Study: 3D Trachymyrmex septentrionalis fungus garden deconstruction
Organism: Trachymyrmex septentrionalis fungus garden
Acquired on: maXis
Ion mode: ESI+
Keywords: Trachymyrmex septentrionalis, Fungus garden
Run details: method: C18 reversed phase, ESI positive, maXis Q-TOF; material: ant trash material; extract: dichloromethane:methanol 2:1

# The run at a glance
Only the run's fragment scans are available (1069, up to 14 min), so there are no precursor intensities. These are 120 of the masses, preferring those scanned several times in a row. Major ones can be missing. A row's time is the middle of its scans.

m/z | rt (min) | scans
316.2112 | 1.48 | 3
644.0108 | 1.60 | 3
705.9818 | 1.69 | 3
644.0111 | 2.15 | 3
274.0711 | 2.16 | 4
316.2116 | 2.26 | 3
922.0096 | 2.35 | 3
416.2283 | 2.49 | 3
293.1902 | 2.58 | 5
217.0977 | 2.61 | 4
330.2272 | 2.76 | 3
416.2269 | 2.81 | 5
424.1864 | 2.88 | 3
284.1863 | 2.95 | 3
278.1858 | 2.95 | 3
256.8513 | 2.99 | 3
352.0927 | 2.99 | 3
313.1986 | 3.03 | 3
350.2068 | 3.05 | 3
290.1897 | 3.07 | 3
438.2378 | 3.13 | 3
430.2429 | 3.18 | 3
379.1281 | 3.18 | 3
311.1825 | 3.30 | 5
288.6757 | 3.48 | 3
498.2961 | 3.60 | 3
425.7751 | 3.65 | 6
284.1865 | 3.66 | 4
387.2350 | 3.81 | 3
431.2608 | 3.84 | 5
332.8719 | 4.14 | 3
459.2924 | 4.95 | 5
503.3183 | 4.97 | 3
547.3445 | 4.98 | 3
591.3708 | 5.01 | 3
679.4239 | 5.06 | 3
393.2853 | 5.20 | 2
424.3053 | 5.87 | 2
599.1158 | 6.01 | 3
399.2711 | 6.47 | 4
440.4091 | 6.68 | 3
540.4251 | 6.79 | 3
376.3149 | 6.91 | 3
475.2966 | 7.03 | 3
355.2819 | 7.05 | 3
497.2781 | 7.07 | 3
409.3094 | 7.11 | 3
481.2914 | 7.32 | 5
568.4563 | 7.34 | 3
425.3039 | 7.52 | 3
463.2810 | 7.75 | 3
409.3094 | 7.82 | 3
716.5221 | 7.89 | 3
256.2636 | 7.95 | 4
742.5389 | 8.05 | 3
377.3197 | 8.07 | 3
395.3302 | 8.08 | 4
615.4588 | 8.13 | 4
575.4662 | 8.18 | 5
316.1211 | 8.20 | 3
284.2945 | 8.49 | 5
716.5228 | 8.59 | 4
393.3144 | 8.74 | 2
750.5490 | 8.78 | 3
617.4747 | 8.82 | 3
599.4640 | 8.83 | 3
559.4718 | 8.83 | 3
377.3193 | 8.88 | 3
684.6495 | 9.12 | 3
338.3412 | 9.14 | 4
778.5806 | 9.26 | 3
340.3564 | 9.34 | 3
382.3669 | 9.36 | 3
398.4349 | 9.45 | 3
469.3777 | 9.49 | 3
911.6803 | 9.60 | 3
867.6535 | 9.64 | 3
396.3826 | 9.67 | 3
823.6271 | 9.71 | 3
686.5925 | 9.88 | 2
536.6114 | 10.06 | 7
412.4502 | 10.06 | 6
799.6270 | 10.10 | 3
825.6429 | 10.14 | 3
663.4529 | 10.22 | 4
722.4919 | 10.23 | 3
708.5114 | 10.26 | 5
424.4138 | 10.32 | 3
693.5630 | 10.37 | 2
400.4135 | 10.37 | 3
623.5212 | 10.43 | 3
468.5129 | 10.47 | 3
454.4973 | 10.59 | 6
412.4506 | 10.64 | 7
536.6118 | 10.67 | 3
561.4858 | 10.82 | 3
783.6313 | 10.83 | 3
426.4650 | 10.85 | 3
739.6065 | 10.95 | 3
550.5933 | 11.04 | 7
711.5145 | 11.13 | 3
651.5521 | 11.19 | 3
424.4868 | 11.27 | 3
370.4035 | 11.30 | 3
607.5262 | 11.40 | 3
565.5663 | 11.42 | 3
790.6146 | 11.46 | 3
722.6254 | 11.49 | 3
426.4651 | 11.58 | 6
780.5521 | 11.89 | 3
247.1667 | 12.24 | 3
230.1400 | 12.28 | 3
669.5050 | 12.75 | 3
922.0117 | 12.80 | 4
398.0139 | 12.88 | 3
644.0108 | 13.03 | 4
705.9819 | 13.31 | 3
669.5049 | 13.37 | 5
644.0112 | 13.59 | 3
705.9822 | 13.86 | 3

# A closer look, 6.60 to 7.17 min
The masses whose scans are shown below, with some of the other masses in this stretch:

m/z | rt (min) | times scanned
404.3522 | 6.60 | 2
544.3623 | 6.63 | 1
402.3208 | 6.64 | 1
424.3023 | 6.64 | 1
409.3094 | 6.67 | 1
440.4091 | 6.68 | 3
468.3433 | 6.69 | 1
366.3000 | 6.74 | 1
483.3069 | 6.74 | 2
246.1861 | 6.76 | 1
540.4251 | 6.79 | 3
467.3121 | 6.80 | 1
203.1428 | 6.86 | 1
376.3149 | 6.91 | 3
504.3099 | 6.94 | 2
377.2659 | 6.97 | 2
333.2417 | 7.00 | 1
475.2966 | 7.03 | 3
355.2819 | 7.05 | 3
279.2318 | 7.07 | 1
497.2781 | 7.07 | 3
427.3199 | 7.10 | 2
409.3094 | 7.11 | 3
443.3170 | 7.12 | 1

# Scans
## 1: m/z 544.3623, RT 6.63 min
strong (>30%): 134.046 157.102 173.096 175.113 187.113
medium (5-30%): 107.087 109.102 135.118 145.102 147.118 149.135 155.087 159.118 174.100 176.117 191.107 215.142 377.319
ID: Best ion formula, uncertain: C32H50NO6+. (p = 0.59).
Peak assignments:
- 109.102: C8H13+
- 135.118: C10H15+
- 145.102: C11H13+
- 157.102: C12H13+
- 173.096: C12H13O+
- 175.113: C12H15O+
- 187.113: C13H15O+
- 191.107: C12H15O2+
- 215.142: C15H19O+
- 377.319: C28H41+

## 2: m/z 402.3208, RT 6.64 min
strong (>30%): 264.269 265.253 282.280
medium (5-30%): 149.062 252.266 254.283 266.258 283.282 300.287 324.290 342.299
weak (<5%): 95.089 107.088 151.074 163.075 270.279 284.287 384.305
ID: Ion C22H44NO5+, likely [M+H]+ of C22H43NO5; structure open. (p = 0.98).
Peak assignments:
- 254.283: C17H36N+
- 264.269: C18H34N+
- 265.253: C18H33O+
- 282.280: C18H36NO+
- 324.290: C20H38NO2+
- 342.299: C20H40NO3+
Candidates for C22H43NO5 [M+H]+, with the chance of each:
- CCCCCCCCCCCCCCC(OC(C)=O)C(O)C(CO)NC(C)=O 0.17
- CCCCCCCCCCCCCCC(O)C(OC(C)=O)C(CO)NC(C)=O 0.08
- CCCCCCCCCCCCCCC(OC(C)=O)C(OC(C)=O)C(N)CO 0.04
- CCCCCCCCCCCCCCC(O)C(O)C(CO)N(C(C)=O)C(C)=O 0.04
- something else 0.67

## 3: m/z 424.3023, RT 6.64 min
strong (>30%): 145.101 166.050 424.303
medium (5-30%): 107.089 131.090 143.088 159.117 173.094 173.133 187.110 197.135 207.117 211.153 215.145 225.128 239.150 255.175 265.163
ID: Elutes with scan 2, and the two masses fit one molecule, C22H43NO5, as [M+H]+ there and [M+Na]+ here. The ion is then C22H43NNaO5+.

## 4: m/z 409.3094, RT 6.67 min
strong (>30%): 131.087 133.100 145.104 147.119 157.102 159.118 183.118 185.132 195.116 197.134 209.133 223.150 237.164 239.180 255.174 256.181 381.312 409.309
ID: Best ion formula, uncertain: C28H41O2+. The call may need more than this one scan. (p = 0.63).
Peak assignments:
- 131.087: C10H11+
- 185.132: C14H17+
- 195.116: C15H15+
- 209.133: C16H17+
- 237.164: C18H21+
- 239.180: C18H23+
- 255.174: C18H23O+
- 256.181: C18H24O+•
- 409.309: C28H41O2+ precursor

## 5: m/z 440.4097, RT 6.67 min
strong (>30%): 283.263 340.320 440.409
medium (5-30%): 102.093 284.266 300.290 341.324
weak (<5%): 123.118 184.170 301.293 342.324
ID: Ion C27H54NO3+, likely [M+H]+ of C27H53NO3; structure open. (p = 0.94).
Peak assignments:
- 283.263: C18H35O2+
- 300.290: C18H38NO2+
- 340.320: C21H42NO2+
- 440.409: C27H54NO3+ precursor
Candidates for C27H53NO3 [M+H]+, with the chance of each:
- CCCCCCCCCCCCCCCC(=O)OCCN1C(C)(C)CC(O)CC1(C)C (in silico) 0.20
- something else 0.80

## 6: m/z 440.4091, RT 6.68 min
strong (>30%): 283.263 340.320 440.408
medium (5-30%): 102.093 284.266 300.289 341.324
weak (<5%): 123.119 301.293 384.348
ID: Ion C27H54NO3+, likely [M+H]+ of C27H53NO3; structure open. (p = 0.97).
Peak assignments:
- 283.263: C18H35O2+
- 300.289: C18H38NO2+
- 340.320: C21H42NO2+
- 440.408: C27H54NO3+ precursor
Candidates for C27H53NO3 [M+H]+, with the chance of each:
- CCCCCCCCCCCCCCCC(=O)OCCN1C(C)(C)CC(O)CC1(C)C (in silico) 0.21
- something else 0.79

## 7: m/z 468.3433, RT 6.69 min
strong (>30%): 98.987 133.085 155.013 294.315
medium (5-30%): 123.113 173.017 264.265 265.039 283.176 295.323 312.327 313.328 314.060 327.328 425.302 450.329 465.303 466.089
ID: Probably LPE O-18:0, C23H50NO6P, as [M+H]+. (p = 0.77).
Peak assignments:
- 294.315: C20H40N+
- 312.327: C20H42NO+
- 327.328: C21H43O2+
- 425.302: C21H46O6P+

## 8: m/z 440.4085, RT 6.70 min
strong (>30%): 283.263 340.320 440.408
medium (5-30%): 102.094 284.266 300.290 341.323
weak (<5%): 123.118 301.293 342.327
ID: Ion C27H54NO3+, likely [M+H]+ of C27H53NO3; structure open. (p = 0.93).
Peak assignments:
- 283.263: C18H35O2+
- 300.290: C18H38NO2+
- 340.320: C21H42NO2+
- 440.408: C27H54NO3+ precursor
Candidates for C27H53NO3 [M+H]+, with the chance of each:
- CCCCCCCCCCCCCCCC(=O)OCCN1C(C)(C)CC(O)CC1(C)C (in silico) 0.20
- something else 0.80

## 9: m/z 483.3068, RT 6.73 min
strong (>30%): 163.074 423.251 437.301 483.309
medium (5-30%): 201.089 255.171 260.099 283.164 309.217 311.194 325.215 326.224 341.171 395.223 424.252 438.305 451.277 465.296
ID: Precursor loses H2O to 465.296, CH2O2 to 437.301. No formula scored well. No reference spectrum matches.

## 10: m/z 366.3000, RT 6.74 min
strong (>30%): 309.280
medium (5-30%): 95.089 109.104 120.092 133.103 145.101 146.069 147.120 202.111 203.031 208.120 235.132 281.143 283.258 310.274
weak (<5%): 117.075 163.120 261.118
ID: Composition C22H40NO3+; not identified further. (p = 0.98).
Peak assignments:
- 145.101: C11H13+
- 309.280: C20H37O2+
- 310.274: C19H36NO2+

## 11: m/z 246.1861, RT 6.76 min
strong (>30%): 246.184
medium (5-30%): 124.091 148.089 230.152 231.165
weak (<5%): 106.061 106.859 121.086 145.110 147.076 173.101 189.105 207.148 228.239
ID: Composition C16H24NO+; not identified further. A better scan would help confirm this.

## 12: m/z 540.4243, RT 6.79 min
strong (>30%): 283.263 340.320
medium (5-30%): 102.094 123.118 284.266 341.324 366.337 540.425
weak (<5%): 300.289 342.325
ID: Ion C31H58NO6+, likely [M+H]+ of C31H57NO6; structure open. (p = 0.81). Likely class: Fatty Acyls.
Peak assignments:
- 123.118: C9H15+
- 283.263: C18H35O2+
- 340.320: C21H42NO2+
- 366.337: C23H44NO2+
- 540.425: C31H58NO6+ precursor
Candidates for C31H57NO6 [M+H]+, with the chance of each:
- CCCCCCCCCCCCCCCC(=O)OCCN1C(C)(C)CC(OC(=O)CCC(=O)O)CC1(C)C (in silico) 0.23
- something else 0.77

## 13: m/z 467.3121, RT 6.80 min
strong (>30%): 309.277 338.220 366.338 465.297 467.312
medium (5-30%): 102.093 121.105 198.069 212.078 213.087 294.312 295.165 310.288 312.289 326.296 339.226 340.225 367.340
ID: Composition C28H44NaO4+; not identified further. This ion alone may not settle the call.

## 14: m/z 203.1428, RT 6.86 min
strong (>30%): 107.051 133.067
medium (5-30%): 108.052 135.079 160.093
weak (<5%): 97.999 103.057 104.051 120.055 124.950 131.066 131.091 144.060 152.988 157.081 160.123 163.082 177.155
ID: Best ion formula, uncertain: C14H19O+. The call may need more than this one scan. Much of the strong signal is not assigned to this ion.

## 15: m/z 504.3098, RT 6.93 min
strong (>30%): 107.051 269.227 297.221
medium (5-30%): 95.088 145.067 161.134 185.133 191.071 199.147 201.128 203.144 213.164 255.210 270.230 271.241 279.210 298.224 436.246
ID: Ion C32H42NO4+, likely [M+H]+ of C32H41NO4; structure open. (p = 0.95).
Peak assignments:
- 185.133: C14H17+
- 191.071: C11H11O3+
- 199.147: C15H19+
- 201.128: C14H17O+
- 203.144: C14H19O+
- 213.164: C16H21+
- 255.210: C19H27+
- 269.227: C20H29+
- 271.241: C20H31+
- 279.210: C21H27+
- 297.221: C21H29O+
- 436.246: C27H34NO4+
Candidates for C32H41NO4 [M+H]+, with the chance of each:
- C=CC1(C)C=C(C)C2C3C(Oc4ccc(cc4)CC4(O)CC(C(=O)N4)C(=O)C31)C1C(C)CC(C)CC21C 0.25
- Phomopsichalasin, CC1=CC2(C)C3C(C)=CC4(C)CC(C)CCC4C3C(=O)C23C(O)=NC(O)(Cc2ccc(O)cc2)C3C1C 0.04
- something else 0.71

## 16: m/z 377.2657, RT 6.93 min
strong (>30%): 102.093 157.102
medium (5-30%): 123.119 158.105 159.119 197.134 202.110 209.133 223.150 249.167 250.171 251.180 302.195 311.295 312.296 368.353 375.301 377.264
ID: Composition C21H38NaO4+; not identified further. This ion alone may not settle the call. Much of the strong signal is not assigned to this ion.

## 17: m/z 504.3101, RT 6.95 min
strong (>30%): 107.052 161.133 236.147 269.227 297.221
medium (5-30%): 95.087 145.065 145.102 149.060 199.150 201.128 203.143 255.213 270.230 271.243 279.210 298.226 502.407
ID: Ion C32H42NO4+, likely [M+H]+ of C32H41NO4; structure open. (p = 0.93).
Peak assignments:
- 145.065: C10H9O+
- 145.102: C11H13+
- 149.060: C9H9O2+
- 161.133: C12H17+
- 201.128: C14H17O+
- 203.143: C14H19O+
- 269.227: C20H29+
- 271.243: C20H31+
- 279.210: C21H27+
- 297.221: C21H29O+
Candidates for C32H41NO4 [M+H]+, with the chance of each:
- C=CC1(C)C=C(C)C2C3C(Oc4ccc(cc4)CC4(O)CC(C(=O)N4)C(=O)C31)C1C(C)CC(C)CC21C 0.25
- Phomopsichalasin, CC1=CC2(C)C3C(C)=CC4(C)CC(C)CCC4C3C(=O)C23C(O)=NC(O)(Cc2ccc(O)cc2)C3C1C 0.04
- something else 0.71

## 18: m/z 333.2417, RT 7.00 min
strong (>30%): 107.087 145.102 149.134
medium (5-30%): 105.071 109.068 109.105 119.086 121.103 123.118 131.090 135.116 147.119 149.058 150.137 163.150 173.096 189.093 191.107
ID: Composition C21H33O3+; not identified further. A better scan would help confirm this.

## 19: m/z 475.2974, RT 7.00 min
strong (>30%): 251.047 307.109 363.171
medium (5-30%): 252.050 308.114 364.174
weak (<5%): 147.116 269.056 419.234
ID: Ion C28H44O4P+, likely [M+H]+ of C28H43O4P; structure open. (p = 0.90). Likely class: Organic phosphoric acids and derivatives.
Peak assignments:
- 251.047: C12H12O4P+
- 307.109: C16H20O4P+
- 363.171: C20H28O4P+

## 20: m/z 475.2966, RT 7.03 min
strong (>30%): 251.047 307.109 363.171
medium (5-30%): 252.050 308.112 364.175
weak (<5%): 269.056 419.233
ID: Ion C28H44O4P+, likely [M+H]+ of C28H43O4P; structure open. (p = 0.90). Likely class: Organic phosphoric acids and derivatives.
Peak assignments:
- 251.047: C12H12O4P+
- 307.109: C16H20O4P+
- 363.171: C20H28O4P+
- 419.233: C24H36O4P+

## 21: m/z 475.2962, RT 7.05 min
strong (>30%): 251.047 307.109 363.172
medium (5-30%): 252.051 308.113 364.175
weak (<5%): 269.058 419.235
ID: Ion C28H44O4P+, likely [M+H]+ of C28H43O4P; structure open. (p = 0.90).
Peak assignments:
- 251.047: C12H12O4P+
- 307.109: C16H20O4P+
- 363.172: C20H28O4P+
- 419.235: C24H36O4P+

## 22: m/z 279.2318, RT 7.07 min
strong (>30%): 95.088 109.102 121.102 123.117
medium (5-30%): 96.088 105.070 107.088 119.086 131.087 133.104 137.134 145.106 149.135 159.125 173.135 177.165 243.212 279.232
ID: Composition C18H31O2+; not identified further. A better scan would help confirm this.

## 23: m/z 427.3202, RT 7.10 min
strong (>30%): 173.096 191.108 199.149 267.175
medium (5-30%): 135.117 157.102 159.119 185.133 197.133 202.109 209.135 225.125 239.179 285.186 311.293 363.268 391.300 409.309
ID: Composition C28H43O3+; not identified further. (p = 0.99).
Peak assignments:
- 135.117: C10H15+
- 157.102: C12H13+
- 173.096: C12H13O+
- 185.133: C14H17+
- 191.108: C12H15O2+
- 197.133: C15H17+
- 199.149: C15H19+
- 239.179: C18H23+
- 267.175: C19H23O+
- 285.186: C19H25O2+
- 311.293: C20H39O2+
- 363.268: C26H35O+
- 391.300: C28H39O+
- 409.309: C28H41O2+

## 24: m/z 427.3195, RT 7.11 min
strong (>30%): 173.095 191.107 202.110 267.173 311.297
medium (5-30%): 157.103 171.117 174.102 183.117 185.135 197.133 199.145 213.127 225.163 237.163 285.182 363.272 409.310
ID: Composition C28H43O3+; not identified further. (p = 0.99).
Peak assignments:
- 171.117: C13H15+
- 173.095: C12H13O+
- 183.117: C14H15+
- 191.107: C12H15O2+
- 197.133: C15H17+
- 213.127: C15H17O+
- 225.163: C17H21+
- 237.163: C18H21+
- 267.173: C19H23O+
- 409.310: C28H41O2+

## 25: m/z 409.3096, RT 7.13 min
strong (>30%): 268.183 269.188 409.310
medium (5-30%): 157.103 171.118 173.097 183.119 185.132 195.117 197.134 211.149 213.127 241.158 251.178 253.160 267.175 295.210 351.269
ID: Best ion formula, uncertain: C28H41O2+. (p = 0.81).
Peak assignments:
- 171.118: C13H15+
- 185.132: C14H17+
- 195.117: C15H15+
- 211.149: C16H19+
- 213.127: C15H17O+
- 241.158: C17H21O+
- 251.178: C19H23+
- 253.160: C18H21O+
- 267.175: C19H23O+
- 268.183: C19H24O+•
- 351.269: C25H35O+
- 409.310: C28H41O2+ precursor

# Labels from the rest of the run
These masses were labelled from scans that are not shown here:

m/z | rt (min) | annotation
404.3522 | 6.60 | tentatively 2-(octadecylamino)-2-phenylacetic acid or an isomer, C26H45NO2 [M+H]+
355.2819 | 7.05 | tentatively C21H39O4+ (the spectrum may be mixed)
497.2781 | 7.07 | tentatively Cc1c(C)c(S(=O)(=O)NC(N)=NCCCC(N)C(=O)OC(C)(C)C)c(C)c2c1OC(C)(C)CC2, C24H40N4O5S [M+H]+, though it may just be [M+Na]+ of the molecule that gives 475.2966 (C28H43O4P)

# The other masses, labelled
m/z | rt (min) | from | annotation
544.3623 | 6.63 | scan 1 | tentatively C32H50NO6+
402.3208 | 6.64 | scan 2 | probably C22H43NO5 [M+H]+
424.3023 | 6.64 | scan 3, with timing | probably [M+Na]+ of the molecule that gives 402.3208 (C22H43NO5)
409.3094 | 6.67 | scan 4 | tentatively C28H41O2+
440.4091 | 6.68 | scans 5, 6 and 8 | probably C27H53NO3 [M+H]+
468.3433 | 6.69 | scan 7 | likely LPE O-18:0, C23H50NO6P [M+H]+
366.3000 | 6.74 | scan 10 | C22H40NO3+
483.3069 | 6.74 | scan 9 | not assigned
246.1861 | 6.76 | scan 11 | probably C16H24NO+
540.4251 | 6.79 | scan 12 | probably C31H57NO6 [M+H]+
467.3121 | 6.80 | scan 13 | probably C28H44NaO4+
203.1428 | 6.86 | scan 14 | tentatively C14H19O+ (the spectrum may be mixed)
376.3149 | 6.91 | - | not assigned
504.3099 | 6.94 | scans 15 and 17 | probably C32H41NO4 [M+H]+
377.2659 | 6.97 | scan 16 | probably C21H38NaO4+ (the spectrum may be mixed)
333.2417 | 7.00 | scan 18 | probably C21H33O3+
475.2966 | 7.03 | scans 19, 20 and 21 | probably C28H43O4P [M+H]+
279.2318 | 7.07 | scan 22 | probably C18H31O2+
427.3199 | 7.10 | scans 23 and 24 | C28H43O3+
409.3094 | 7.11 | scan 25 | tentatively C28H41O2+
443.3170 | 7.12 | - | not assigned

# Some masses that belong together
- At 6.64 min, 2 masses probably come from one molecule, C22H43NO5: 402.3208 [M+H]+ and 424.3023 [M+Na]+.